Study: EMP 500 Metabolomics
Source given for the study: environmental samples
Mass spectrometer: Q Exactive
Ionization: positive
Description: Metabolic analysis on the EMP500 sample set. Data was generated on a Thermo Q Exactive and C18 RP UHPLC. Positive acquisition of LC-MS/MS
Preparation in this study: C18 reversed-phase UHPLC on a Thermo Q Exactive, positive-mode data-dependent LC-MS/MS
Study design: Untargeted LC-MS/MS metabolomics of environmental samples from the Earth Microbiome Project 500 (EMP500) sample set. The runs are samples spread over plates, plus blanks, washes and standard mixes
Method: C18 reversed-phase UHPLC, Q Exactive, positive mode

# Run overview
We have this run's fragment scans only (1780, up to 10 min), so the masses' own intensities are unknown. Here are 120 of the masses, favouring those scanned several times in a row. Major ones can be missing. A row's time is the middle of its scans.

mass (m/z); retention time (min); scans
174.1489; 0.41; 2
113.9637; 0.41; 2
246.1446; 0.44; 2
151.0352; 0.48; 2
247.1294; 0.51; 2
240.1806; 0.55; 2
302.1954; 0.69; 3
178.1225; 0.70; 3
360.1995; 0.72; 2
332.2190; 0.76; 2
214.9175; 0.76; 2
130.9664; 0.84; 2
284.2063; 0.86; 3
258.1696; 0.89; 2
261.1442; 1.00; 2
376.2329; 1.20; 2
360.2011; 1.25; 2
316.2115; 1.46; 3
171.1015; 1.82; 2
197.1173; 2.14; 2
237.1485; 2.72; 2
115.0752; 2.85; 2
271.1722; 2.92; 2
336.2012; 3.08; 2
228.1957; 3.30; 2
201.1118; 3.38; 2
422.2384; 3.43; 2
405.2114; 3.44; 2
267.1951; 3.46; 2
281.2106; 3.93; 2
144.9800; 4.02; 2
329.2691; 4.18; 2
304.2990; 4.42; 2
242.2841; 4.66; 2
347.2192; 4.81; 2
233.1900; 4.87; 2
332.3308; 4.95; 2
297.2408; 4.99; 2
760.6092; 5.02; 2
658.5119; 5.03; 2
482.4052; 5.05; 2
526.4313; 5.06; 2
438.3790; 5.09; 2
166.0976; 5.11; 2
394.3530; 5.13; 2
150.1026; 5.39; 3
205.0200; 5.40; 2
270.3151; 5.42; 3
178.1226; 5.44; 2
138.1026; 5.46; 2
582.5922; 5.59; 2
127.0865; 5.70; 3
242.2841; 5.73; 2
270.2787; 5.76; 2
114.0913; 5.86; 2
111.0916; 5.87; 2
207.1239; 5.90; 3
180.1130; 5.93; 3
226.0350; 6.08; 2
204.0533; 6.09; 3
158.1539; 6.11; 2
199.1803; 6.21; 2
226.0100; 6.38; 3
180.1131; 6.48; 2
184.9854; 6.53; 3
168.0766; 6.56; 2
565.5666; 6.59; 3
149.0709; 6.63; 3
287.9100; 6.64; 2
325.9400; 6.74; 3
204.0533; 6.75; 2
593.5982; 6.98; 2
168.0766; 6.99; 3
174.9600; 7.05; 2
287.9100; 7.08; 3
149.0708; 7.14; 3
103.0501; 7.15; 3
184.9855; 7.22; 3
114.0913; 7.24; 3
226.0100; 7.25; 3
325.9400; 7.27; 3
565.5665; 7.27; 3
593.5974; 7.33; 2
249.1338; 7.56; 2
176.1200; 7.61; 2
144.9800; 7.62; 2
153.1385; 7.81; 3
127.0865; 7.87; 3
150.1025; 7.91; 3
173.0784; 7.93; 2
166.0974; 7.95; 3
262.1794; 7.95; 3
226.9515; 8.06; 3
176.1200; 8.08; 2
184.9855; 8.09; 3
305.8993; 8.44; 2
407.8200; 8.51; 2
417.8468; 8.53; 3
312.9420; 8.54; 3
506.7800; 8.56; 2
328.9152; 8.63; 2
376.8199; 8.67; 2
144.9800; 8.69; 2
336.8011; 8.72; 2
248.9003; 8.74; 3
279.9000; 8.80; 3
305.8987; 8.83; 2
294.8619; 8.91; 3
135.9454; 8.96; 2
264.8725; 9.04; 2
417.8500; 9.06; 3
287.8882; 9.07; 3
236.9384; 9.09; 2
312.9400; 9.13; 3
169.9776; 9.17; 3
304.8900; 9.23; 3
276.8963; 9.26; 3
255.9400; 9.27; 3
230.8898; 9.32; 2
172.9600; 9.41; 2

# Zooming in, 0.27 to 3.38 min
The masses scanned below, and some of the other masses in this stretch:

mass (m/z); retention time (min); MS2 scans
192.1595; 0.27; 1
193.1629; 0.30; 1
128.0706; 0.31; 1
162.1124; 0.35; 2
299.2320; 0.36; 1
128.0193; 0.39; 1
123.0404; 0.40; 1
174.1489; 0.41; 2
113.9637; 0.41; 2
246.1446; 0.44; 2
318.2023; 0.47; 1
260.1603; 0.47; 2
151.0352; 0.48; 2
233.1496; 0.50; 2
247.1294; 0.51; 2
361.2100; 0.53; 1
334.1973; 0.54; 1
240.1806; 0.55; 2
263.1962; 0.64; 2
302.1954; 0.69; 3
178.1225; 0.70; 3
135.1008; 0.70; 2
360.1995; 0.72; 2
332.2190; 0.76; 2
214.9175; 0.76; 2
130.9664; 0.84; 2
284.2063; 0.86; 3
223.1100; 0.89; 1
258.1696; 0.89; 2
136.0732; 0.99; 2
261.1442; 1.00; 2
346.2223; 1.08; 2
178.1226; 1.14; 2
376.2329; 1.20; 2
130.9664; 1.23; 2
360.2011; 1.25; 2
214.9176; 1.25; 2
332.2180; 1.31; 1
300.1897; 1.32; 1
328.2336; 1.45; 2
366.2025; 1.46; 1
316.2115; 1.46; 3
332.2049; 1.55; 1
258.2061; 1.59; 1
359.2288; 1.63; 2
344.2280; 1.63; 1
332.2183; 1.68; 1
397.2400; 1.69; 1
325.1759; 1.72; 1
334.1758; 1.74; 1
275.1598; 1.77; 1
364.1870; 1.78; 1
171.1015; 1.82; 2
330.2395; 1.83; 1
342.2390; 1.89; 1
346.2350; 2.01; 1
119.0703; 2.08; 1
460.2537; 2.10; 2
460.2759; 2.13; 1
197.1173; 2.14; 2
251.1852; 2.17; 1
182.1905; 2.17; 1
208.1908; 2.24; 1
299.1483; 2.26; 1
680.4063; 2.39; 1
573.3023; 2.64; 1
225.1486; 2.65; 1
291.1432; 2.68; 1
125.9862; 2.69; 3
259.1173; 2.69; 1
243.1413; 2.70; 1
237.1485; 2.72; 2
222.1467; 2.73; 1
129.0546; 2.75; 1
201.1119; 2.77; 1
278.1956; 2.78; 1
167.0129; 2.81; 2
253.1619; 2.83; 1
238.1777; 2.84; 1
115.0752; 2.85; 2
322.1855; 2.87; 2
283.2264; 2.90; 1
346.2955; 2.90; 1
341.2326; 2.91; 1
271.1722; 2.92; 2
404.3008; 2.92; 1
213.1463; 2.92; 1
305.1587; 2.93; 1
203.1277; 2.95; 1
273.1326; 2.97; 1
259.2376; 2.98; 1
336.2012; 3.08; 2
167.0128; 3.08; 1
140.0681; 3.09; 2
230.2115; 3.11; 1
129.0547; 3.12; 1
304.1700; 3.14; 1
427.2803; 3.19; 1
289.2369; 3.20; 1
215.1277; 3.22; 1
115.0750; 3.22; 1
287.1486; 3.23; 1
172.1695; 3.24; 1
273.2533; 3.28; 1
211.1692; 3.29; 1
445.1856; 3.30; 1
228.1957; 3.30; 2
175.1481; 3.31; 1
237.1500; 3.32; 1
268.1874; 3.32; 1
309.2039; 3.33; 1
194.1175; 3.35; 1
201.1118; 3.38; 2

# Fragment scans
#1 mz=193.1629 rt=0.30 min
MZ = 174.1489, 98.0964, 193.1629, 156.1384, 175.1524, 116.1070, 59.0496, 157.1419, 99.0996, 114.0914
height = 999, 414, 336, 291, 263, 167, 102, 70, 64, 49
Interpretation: Likely Triisopropanolamine, CC(O)CN(CC(C)O)CC(C)O (C9H21NO3, [M+H]+). Likely class: Organonitrogen compounds. What was isolated is the M+1 isotope of that ion.

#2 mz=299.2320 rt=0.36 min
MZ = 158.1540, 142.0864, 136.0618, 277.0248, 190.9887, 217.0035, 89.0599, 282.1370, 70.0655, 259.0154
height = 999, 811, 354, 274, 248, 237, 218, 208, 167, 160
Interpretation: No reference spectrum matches. No confident formula. Low-mass fragments fit 158.1540 C9H20NO+, 142.0864 C7H12NO2+, 89.0599 C4H9O2+, 70.0655 C4H8N+.

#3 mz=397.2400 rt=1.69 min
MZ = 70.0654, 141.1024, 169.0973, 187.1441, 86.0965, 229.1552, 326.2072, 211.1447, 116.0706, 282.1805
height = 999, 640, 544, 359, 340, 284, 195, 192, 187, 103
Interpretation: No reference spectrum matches. No confident formula. Low-mass fragments fit 169.0973 C8H13N2O2+, 141.1024 C7H13N2O+, 116.0706 C5H10NO2+, 86.0965 C5H12N+, 70.0654 C4H8N+.

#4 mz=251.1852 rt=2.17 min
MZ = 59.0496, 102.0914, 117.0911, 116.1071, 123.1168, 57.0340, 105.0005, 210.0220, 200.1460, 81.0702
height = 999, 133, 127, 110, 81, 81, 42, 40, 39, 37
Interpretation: Likely formula C12H26O5 ([M+H]+, ion C12H27O5+). Likely class: Organooxygen compounds.
Assigned peaks: 57.0340: C3H5O+; 59.0496: C3H7O+; 117.0911: C6H13O2+; 123.1168: C9H15+
Chance of each structure for C12H26O5 [M+H]+: Tetrapropylene glycol, CC(O)COC(C)COC(C)COC(C)CO (48%); CC(O)COCC(C)OC(C)COCC(C)O (5%); 1-[2-[2-(2-hydroxypropoxy)propoxy]propoxy]propan-2-ol, CC(O)COCC(C)OCC(C)OCC(C)O (4%); CC(O)COC(C)COCC(C)OCC(C)O (4%); none of these (39%)

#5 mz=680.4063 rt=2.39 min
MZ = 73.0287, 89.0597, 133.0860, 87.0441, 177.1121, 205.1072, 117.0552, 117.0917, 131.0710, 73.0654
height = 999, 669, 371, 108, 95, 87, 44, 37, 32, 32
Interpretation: Likely formula C29H58O16 ([M+NH4]+, ion C29H62NO16+). Likely class: Carboxylic acids and derivatives.
Assigned peaks: 73.0287: C3H5O2+; 87.0441: C4H7O2+; 89.0597: C4H9O2+; 117.0552: C5H9O3+; 133.0860: C6H13O3+; 177.1121: C8H17O4+; 205.1072: C9H17O5+
Chance of each structure for C29H58O16 [M+NH4]+: O=COCCOCCOCCOCCOCCOCCOCCOCCOCCOCCOCCOCCOCCOCCO (in silico) (18%); O=C(O)CCOCCOCCOCCOCCOCCOCCOCCOCCOCCOCCOCCOCCOCCO (7%); COC(=O)COCCOCCOCCOCCOCCOCCOCCOCCOCCOCCOCCOCCOCCO (4%); none of these (71%)

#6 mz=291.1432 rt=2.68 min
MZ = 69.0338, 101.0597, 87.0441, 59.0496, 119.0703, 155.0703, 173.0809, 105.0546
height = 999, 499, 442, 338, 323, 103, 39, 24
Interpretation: [M+H]+ of C13H22O7; best candidate, uncertain: COC(=O)CC(C)OC(=O)CC(C)OC(=O)CC(C)O.
Assigned peaks: 59.0496: C3H7O+; 69.0338: C4H5O+; 87.0441: C4H7O2+; 101.0597: C5H9O2+; 119.0703: C5H11O3+; 155.0703: C8H11O3+
Chance of each structure for C13H22O7 [M+H]+: COC(=O)CC(C)OC(=O)CC(C)OC(=O)CC(C)O (54%); 3-[3-(4-hydroxybutanoyloxy)pentanoyloxy]butanoic acid, CCC(CC(=O)OC(C)CC(=O)O)OC(=O)CCCO (4%); none of these (42%)

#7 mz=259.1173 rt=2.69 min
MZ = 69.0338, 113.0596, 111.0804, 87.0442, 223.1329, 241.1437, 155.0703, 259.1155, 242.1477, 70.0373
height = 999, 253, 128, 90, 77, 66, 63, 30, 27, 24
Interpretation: Likely formula C12H18O6 ([M+H]+, ion C12H19O6+).
Assigned peaks: 69.0338: C4H5O+; 87.0442: C4H7O2+; 111.0804: C7H11O+; 113.0596: C6H9O2+; 155.0703: C8H11O3+; 259.1155: precursor
Chance of each structure for C12H18O6 [M+H]+: C=C(C)C(=O)OCCOOCCOC(=O)C(=C)C (33%); 2-[2-(2-methylprop-2-enoyloxy)ethoxy]ethyl 3-oxobutanoate, C=C(C)C(=O)OCCOCCOC(=O)CC(C)=O (13%); none of these (54%)

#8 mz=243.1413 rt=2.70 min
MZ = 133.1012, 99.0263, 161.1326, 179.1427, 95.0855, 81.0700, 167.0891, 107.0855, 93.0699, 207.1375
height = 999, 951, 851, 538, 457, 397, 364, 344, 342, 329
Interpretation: The ion is C13H23O2S+.
Assigned peaks: 81.0700: C6H9+; 93.0699: C7H9+; 95.0855: C7H11+; 99.0263: C5H7S+; 107.0855: C8H11+; 133.1012: C10H13+; 161.1326: C12H17+; 167.0891: C10H15S+ loss of C3H8O2; 179.1427: C12H19O+ loss of CH4OS; 207.1375: C13H19O2+

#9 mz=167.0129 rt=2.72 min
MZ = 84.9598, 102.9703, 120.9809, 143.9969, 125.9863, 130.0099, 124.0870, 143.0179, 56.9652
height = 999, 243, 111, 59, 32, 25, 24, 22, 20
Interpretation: Likely inorganic or metal-containing ion.

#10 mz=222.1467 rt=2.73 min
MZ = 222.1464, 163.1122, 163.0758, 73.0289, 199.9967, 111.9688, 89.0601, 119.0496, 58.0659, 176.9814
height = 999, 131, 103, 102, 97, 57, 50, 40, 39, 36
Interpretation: The ion is C11H21NNaO2+. This ion alone may not settle the call.

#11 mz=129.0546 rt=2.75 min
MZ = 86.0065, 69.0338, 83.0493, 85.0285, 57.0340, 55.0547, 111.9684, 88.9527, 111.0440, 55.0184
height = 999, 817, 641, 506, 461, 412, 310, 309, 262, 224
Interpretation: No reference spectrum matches. No confident formula. Neutral losses: H2O to 111.0440, CH2O2 to 83.0493, C2H4O2 to 69.0338, C2H2O3 to 55.0547. Low-mass fragments fit 111.0440 C6H7O2+, 85.0285 C4H5O2+, 83.0493 C5H7O+, 69.0338 C4H5O+, 57.0340 C3H5O+, 55.0547 C4H7+, 55.0184 C3H3O+.

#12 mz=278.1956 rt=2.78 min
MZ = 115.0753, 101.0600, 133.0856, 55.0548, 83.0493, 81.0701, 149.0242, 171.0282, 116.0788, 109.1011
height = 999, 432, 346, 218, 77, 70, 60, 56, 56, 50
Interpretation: Best ion formula, uncertain: C13H28NO5+. This ion alone may not settle the call.
Assigned peaks: 55.0548: C4H7+; 81.0701: C6H9+; 83.0493: C5H7O+; 101.0600: C5H9O2+; 109.1011: C8H13+; 115.0753: C6H11O2+; 133.0856: C6H13O3+

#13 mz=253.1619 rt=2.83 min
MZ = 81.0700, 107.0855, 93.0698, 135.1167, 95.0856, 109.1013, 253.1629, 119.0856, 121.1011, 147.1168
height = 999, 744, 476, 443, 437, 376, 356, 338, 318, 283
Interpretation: Best ion formula, uncertain: C15H25OS+.
Assigned peaks: 81.0700: C6H9+; 93.0698: C7H9+; 95.0856: C7H11+; 107.0855: C8H11+; 109.1013: C8H13+; 119.0856: C9H11+; 121.1011: C9H13+; 135.1167: C10H15+; 147.1168: C11H15+; 253.1629: precursor

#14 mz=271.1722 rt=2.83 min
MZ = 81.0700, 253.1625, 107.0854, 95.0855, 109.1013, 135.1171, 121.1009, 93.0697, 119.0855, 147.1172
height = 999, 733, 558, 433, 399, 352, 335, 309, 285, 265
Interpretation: Likely formula C15H26O2S ([M+H]+, ion C15H27O2S+).
Assigned peaks: 81.0700: C6H9+; 93.0697: C7H9+; 95.0855: C7H11+; 107.0854: C8H11+; 109.1013: C8H13+; 119.0855: C9H11+; 121.1009: C9H13+; 135.1171: C10H15+; 147.1172: C11H15+; 253.1625: C15H25OS+ loss of H2O

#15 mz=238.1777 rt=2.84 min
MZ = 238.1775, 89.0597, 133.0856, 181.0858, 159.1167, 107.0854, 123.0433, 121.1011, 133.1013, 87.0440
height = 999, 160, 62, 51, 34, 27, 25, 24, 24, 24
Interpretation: The ion is C12H25NNaO2+. This ion alone may not settle the call.
Assigned peaks: 87.0440: C4H7O2+; 107.0854: C8H11+; 121.1011: C9H13+; 133.1013: C10H13+; 238.1775: precursor

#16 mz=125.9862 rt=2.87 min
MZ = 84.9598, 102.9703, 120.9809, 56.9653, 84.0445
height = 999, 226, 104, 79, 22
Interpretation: Probably not a sample metabolite as such: calcium adduct ion, CaC3H4NO2+.

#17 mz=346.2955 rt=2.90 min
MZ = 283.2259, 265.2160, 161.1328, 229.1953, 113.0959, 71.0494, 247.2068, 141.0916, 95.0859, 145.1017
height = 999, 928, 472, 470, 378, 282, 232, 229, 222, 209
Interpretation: Likely formula C19H36O4 ([M+NH4]+, ion C19H40NO4+).
Assigned peaks: 71.0494: C4H7O+; 95.0859: C7H11+; 113.0959: C7H13O+; 141.0916: C8H13O2+; 145.1017: C11H13+; 161.1328: C12H17+; 229.1953: C17H25+; 247.2068: C17H27O+; 265.2160: C17H29O2+; 283.2259: C17H31O3+

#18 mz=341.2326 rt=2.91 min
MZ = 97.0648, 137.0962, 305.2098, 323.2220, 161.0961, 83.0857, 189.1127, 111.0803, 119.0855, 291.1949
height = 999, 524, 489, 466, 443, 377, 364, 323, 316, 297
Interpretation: A weak lead: FA 19:3;O3, C19H32O5, [M+H]+.
Assigned peaks: 83.0857: C6H11+; 97.0648: C6H9O+; 111.0803: C7H11O+; 119.0855: C9H11+; 137.0962: C9H13O+; 161.0961: C11H13O+; 189.1127: C9H17O4+; 291.1949: C18H27O3+; 323.2220: C19H31O4+ loss of H2O

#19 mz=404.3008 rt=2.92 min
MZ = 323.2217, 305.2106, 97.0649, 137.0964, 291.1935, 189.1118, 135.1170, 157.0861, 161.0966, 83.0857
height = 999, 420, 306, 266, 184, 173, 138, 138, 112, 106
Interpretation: Likely formula C21H38O6 ([M+NH4]+, ion C21H42NO6+).
Assigned peaks: 83.0857: C6H11+; 97.0649: C6H9O+; 135.1170: C10H15+; 137.0964: C9H13O+; 157.0861: C8H13O3+; 161.0966: C11H13O+; 189.1118: C9H17O4+; 305.2106: C19H29O3+; 323.2217: C19H31O4+

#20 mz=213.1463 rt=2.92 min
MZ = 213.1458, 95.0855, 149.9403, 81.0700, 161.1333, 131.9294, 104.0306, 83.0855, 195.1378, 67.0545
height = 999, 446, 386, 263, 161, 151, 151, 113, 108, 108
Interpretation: Likely inorganic or metal-containing ion. This scan alone may not settle the call.

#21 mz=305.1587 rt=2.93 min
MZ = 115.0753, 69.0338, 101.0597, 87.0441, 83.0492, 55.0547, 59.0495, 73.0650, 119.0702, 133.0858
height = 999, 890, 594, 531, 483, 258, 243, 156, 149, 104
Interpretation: Likely formula C14H24O7 ([M+H]+, ion C14H25O7+).
Assigned peaks: 55.0547: C4H7+; 59.0495: C3H7O+; 69.0338: C4H5O+; 73.0650: C4H9O+; 83.0492: C5H7O+; 87.0441: C4H7O2+; 101.0597: C5H9O2+; 115.0753: C6H11O2+; 119.0702: C5H11O3+; 133.0858: C6H13O3+

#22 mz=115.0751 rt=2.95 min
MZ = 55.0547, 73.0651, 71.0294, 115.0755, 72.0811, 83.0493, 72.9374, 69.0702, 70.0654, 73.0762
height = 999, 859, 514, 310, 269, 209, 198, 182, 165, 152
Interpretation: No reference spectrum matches. No confident formula. Neutral losses: CH4O to 83.0493, C2H2O to 73.0651, CH2O2 to 69.0702, C2H4O2 to 55.0547. Low-mass fragments fit 83.0493 C5H7O+, 73.0762 C3H9N2+, 73.0651 C4H9O+, 70.0654 C4H8N+, 69.0702 C5H9+, 55.0547 C4H7+.

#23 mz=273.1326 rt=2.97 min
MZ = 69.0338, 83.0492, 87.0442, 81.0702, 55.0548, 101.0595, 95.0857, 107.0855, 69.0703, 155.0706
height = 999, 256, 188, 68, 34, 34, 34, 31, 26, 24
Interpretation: Likely formula C13H20O6 ([M+H]+, ion C13H21O6+).
Assigned peaks: 69.0338: C4H5O+; 81.0702: C6H9+; 83.0492: C5H7O+; 87.0442: C4H7O2+
Chance of each structure for C13H20O6 [M+H]+: CC1CCC(=O)OC(C)CC(=O)OC(C)CC(=O)O1 (in silico) (15%); CC1CC(=O)OC(CCCC2OC(=O)CC(C)O2)O1 (11%); CCC1CC(=O)OC(C)CC(=O)OC(C)CC(=O)O1 (5%); C=C(C)C(=O)OCC(CO)(CO)COC(=O)C(=C)C (4%); none of these (65%)

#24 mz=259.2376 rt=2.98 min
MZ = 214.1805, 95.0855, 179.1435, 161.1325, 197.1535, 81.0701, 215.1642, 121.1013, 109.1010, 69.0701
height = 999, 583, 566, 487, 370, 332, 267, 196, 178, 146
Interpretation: Likely formula C14H30N2O2 ([M+H]+, ion C14H31N2O2+). This scan alone may not settle the call.
Assigned peaks: 69.0701: C5H9+; 81.0701: C6H9+; 95.0855: C7H11+; 109.1010: C8H13+; 121.1013: C9H13+; 214.1805: C12H24NO2+ loss of C2H7N

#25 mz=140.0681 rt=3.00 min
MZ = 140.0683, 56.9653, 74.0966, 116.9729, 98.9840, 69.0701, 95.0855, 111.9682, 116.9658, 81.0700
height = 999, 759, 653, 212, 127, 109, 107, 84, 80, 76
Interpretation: Best ion formula, uncertain: C5H11NNaO2+. The call may need more than this one scan. Some main peaks are unassigned, so the spectrum may be mixed.

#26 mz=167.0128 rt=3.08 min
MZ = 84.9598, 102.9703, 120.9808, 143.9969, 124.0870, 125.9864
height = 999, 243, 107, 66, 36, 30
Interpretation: Likely inorganic or metal-containing ion.

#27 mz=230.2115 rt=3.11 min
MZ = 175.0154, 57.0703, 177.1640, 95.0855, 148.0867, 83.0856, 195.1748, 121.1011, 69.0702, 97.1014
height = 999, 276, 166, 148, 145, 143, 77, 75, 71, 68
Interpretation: The ion is C13H28NO2+.

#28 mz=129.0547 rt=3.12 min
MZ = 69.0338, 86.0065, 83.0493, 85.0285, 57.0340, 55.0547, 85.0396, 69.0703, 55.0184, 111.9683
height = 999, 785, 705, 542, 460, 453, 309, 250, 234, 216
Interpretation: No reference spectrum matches. No confident formula. Neutral losses: CH2O2 to 83.0493, C2H4O2 to 69.0338, C2H2O3 to 55.0547. Low-mass fragments fit 85.0396 C3H5N2O+, 85.0285 C4H5O2+, 83.0493 C5H7O+, 69.0703 C5H9+, 69.0338 C4H5O+, 57.0340 C3H5O+, 55.0547 C4H7+, 55.0184 C3H3O+.

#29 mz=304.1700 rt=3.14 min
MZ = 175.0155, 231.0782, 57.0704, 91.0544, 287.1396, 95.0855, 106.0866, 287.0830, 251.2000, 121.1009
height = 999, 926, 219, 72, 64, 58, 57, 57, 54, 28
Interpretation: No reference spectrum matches. No confident formula. Low-mass fragments fit 106.0866 C4H12NO2+, 95.0855 C7H11+, 91.0544 C7H7+, 57.0704 C4H9+.

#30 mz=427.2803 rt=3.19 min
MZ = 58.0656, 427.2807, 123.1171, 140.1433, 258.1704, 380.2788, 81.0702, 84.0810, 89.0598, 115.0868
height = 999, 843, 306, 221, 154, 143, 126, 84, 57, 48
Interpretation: Likely formula C22H38N2O6 ([M+H]+, ion C22H39N2O6+).
Assigned peaks: 58.0656: C3H8N+; 81.0702: C6H9+; 84.0810: C5H10N+; 115.0868: C5H11N2O+; 123.1171: C9H15+; 140.1433: C9H18N+; 258.1704: C13H24NO4+; 427.2807: precursor

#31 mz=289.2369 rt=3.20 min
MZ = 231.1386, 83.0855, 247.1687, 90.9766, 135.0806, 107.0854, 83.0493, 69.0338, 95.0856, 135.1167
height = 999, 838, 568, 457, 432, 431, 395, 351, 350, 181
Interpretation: Likely formula C16H32O4 ([M+H]+, ion C16H33O4+). This scan alone may not settle the call.
Assigned peaks: 69.0338: C4H5O+; 83.0493: C5H7O+; 83.0855: C6H11+; 95.0856: C7H11+; 107.0854: C8H11+; 135.0806: C9H11O+; 135.1167: C10H15+

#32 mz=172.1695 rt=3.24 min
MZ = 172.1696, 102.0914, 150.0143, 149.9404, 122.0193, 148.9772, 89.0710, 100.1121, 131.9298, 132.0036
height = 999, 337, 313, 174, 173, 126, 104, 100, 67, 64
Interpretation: Likely formula C10H21NO ([M+H]+, ion C10H22NO+).

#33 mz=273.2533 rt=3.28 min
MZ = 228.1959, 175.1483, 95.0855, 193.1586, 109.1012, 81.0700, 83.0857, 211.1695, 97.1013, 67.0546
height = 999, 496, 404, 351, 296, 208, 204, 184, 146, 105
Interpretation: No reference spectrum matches. Formula candidates: C15H33N2O2+ 0.14. Neutral losses: C2H7N to 228.1959. Low-mass fragments fit 97.1013 C7H13+, 83.0857 C6H11+, 67.0546 C5H7+.

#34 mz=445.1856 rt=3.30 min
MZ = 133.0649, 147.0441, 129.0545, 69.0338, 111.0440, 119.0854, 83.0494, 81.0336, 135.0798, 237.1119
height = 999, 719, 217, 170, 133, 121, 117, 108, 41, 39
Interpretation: The ion is C24H29O8+. This scan alone may not settle the call.
Assigned peaks: 69.0338: C4H5O+; 81.0336: C5H5O+; 83.0494: C5H7O+; 111.0440: C6H7O2+; 119.0854: C9H11+; 129.0545: C6H9O3+; 133.0649: C9H9O+; 135.0798: C9H11O+; 147.0441: C9H7O2+

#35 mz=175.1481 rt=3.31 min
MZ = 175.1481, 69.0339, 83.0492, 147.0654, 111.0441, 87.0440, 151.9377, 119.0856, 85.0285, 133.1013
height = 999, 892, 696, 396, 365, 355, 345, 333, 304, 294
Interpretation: Best ion formula, uncertain: C13H19+. May be an in-source fragment. Some main peaks are unassigned, so the spectrum may be mixed.

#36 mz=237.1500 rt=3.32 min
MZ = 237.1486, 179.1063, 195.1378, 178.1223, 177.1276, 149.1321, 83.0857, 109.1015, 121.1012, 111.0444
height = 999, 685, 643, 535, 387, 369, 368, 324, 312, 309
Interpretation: Likely formula C14H20O3 ([M+H]+, ion C14H21O3+).
Assigned peaks: 83.0857: C6H11+; 109.1015: C8H13+; 111.0444: C6H7O2+; 121.1012: C9H13+; 149.1321: C11H17+ loss of C3H4O3; 177.1276: C12H17O+ loss of C2H4O2; 179.1063: C11H15O2+ loss of C3H6O; 195.1378: C12H19O2+ loss of C2H2O; 237.1486: precursor

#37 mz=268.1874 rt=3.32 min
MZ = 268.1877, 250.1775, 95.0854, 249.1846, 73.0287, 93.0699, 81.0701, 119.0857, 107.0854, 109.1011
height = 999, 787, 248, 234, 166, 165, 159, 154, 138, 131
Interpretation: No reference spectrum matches. Formula candidates: C13H27NNaO3+ 0.11. Neutral losses: H2O to 250.1775. Low-mass fragments fit 73.0287 C3H5O2+.

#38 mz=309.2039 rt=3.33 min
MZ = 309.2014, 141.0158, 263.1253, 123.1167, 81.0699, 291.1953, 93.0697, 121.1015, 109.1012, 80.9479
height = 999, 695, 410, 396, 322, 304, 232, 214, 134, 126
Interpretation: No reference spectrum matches. No confident formula. Low-mass fragments fit 123.1167 C9H15+, 109.1012 C8H13+, 93.0697 C7H9+, 81.0699 C6H9+.

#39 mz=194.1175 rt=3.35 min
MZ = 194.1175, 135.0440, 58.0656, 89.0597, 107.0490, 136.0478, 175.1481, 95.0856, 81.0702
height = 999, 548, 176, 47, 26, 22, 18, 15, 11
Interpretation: Likely formula C11H16NO2 ([M]+, ion C11H16NO2+).
Assigned peaks: 58.0656: C3H8N+; 107.0490: C7H7O+ loss of C4H9NO; 135.0440: C8H7O2+ loss of C3H9N; 194.1175: precursor
Chance of each structure for C11H16NO2 [M]+: (4-carboxyphenyl)methyl-trimethylazanium, C[N+](C)(C)Cc1ccc(C(=O)O)cc1 (57%); (3-carboxyphenyl)methyl-trimethylazanium, C[N+](C)(C)Cc1cccc(C(=O)O)c1 (6%); none of these (37%)

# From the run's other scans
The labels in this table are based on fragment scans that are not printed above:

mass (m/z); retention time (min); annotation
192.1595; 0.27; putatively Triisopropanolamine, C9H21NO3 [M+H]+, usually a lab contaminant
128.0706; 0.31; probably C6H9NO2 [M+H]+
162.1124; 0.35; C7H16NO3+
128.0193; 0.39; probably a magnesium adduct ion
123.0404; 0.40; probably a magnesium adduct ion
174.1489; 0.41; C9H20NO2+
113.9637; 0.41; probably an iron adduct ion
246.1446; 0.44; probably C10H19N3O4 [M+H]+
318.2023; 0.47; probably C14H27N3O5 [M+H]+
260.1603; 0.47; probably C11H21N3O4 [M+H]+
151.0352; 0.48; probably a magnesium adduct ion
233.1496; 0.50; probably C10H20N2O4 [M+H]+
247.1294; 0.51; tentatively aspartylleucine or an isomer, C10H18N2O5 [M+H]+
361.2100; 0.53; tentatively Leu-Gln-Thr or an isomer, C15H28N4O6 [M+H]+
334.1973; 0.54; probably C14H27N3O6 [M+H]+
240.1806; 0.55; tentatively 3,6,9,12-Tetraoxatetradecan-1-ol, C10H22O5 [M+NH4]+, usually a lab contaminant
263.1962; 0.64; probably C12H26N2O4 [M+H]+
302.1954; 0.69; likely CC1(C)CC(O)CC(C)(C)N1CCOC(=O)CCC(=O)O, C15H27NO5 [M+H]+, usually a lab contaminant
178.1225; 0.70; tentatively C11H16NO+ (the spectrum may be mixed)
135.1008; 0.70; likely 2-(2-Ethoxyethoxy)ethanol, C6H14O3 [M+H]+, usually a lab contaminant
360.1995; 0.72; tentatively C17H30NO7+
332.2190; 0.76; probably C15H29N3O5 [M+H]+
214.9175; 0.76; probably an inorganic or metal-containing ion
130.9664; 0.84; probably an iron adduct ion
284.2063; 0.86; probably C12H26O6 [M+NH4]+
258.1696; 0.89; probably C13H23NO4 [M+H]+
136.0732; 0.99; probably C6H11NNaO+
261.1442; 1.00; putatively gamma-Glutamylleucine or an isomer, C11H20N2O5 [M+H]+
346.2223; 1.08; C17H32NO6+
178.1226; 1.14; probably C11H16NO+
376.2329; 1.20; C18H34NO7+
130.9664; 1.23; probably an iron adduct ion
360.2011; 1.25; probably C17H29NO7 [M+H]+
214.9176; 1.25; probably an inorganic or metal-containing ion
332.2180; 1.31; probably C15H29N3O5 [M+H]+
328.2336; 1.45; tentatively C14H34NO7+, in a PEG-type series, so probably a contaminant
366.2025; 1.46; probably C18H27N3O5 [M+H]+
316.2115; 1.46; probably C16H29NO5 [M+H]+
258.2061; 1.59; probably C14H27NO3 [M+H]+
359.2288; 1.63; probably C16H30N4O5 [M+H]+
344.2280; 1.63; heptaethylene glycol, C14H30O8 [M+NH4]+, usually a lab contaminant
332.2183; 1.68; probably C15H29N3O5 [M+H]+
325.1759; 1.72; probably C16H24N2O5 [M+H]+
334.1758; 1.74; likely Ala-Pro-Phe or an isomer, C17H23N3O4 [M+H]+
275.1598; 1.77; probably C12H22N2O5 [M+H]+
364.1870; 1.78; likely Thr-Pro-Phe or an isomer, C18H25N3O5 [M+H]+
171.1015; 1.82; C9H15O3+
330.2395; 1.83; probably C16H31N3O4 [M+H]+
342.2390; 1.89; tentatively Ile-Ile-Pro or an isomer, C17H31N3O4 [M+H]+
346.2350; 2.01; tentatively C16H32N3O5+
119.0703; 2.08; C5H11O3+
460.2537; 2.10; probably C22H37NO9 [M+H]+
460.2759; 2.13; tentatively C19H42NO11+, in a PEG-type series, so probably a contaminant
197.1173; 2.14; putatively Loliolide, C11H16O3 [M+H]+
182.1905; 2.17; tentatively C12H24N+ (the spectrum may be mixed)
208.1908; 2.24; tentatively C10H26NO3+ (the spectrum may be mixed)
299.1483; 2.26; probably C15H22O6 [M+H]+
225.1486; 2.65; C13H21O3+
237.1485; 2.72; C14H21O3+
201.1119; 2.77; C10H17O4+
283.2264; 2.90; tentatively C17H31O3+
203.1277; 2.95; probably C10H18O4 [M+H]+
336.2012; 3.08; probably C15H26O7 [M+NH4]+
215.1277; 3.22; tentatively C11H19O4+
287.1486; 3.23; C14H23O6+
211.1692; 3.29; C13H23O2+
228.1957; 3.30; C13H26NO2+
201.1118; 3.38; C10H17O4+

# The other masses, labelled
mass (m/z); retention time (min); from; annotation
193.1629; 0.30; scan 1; perhaps an isotope peak of C9H22NO3+
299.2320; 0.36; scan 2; unknown
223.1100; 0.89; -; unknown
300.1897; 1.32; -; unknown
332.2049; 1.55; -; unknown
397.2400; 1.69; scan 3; unknown
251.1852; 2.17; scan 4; probably C12H26O5 [M+H]+
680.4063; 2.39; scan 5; probably C29H58O16 [M+NH4]+, in a PEG-type series, so probably a contaminant
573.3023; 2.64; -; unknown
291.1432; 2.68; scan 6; tentatively COC(=O)CC(C)OC(=O)CC(C)OC(=O)CC(C)O, C13H22O7 [M+H]+
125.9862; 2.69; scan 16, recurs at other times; probably a calcium adduct ion (perhaps background, or a peak's tail)
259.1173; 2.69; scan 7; probably C12H18O6 [M+H]+
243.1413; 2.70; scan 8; C13H23O2S+
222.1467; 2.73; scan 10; probably C11H21NNaO2+
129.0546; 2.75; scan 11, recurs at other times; unknown (perhaps background, or a peak's tail)
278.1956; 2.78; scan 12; tentatively C13H28NO5+
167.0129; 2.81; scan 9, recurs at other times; probably an inorganic or metal-containing ion (perhaps background, or a peak's tail)
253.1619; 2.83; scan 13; tentatively C15H25OS+
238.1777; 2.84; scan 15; probably C12H25NNaO2+
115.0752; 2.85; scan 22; unknown
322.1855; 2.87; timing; probably [M+NH4]+ of the molecule that gives 305.1587 (C14H24O7)
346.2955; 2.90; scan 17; probably C19H36O4 [M+NH4]+
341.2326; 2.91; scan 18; tentatively FA 19:3;O3, C19H32O5 [M+H]+
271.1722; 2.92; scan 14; probably C15H26O2S [M+H]+
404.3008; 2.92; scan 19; probably C21H38O6 [M+NH4]+
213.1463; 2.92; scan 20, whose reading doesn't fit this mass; unknown
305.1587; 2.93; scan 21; probably C14H24O7 [M+H]+
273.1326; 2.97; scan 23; probably C13H20O6 [M+H]+
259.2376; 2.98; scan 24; probably C14H30N2O2 [M+H]+
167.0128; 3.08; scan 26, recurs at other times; probably an inorganic or metal-containing ion (perhaps background, or a peak's tail)
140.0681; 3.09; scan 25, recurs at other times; tentatively C5H11NNaO2+ (the spectrum may be mixed) (perhaps background, or a peak's tail)
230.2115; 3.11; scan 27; probably C13H28NO2+
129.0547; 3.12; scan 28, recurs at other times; unknown (perhaps background, or a peak's tail)
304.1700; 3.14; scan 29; unknown
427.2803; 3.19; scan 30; probably C22H38N2O6 [M+H]+
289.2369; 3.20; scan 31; probably C16H32O4 [M+H]+
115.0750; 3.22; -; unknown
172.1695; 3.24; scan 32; probably C10H21NO [M+H]+
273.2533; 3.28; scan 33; unknown
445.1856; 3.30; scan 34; probably C24H29O8+
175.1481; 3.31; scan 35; tentatively C13H19+ (the spectrum may be mixed)
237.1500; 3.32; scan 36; probably C14H20O3 [M+H]+
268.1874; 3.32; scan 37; unknown
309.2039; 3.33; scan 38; unknown
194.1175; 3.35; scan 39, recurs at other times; probably C11H16NO2 [M]+ (perhaps background, or a peak's tail)

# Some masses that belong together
- At 2.93 min, 2 masses probably come from one molecule, C14H24O7: 305.1587 [M+H]+ and 322.1855 [M+NH4]+.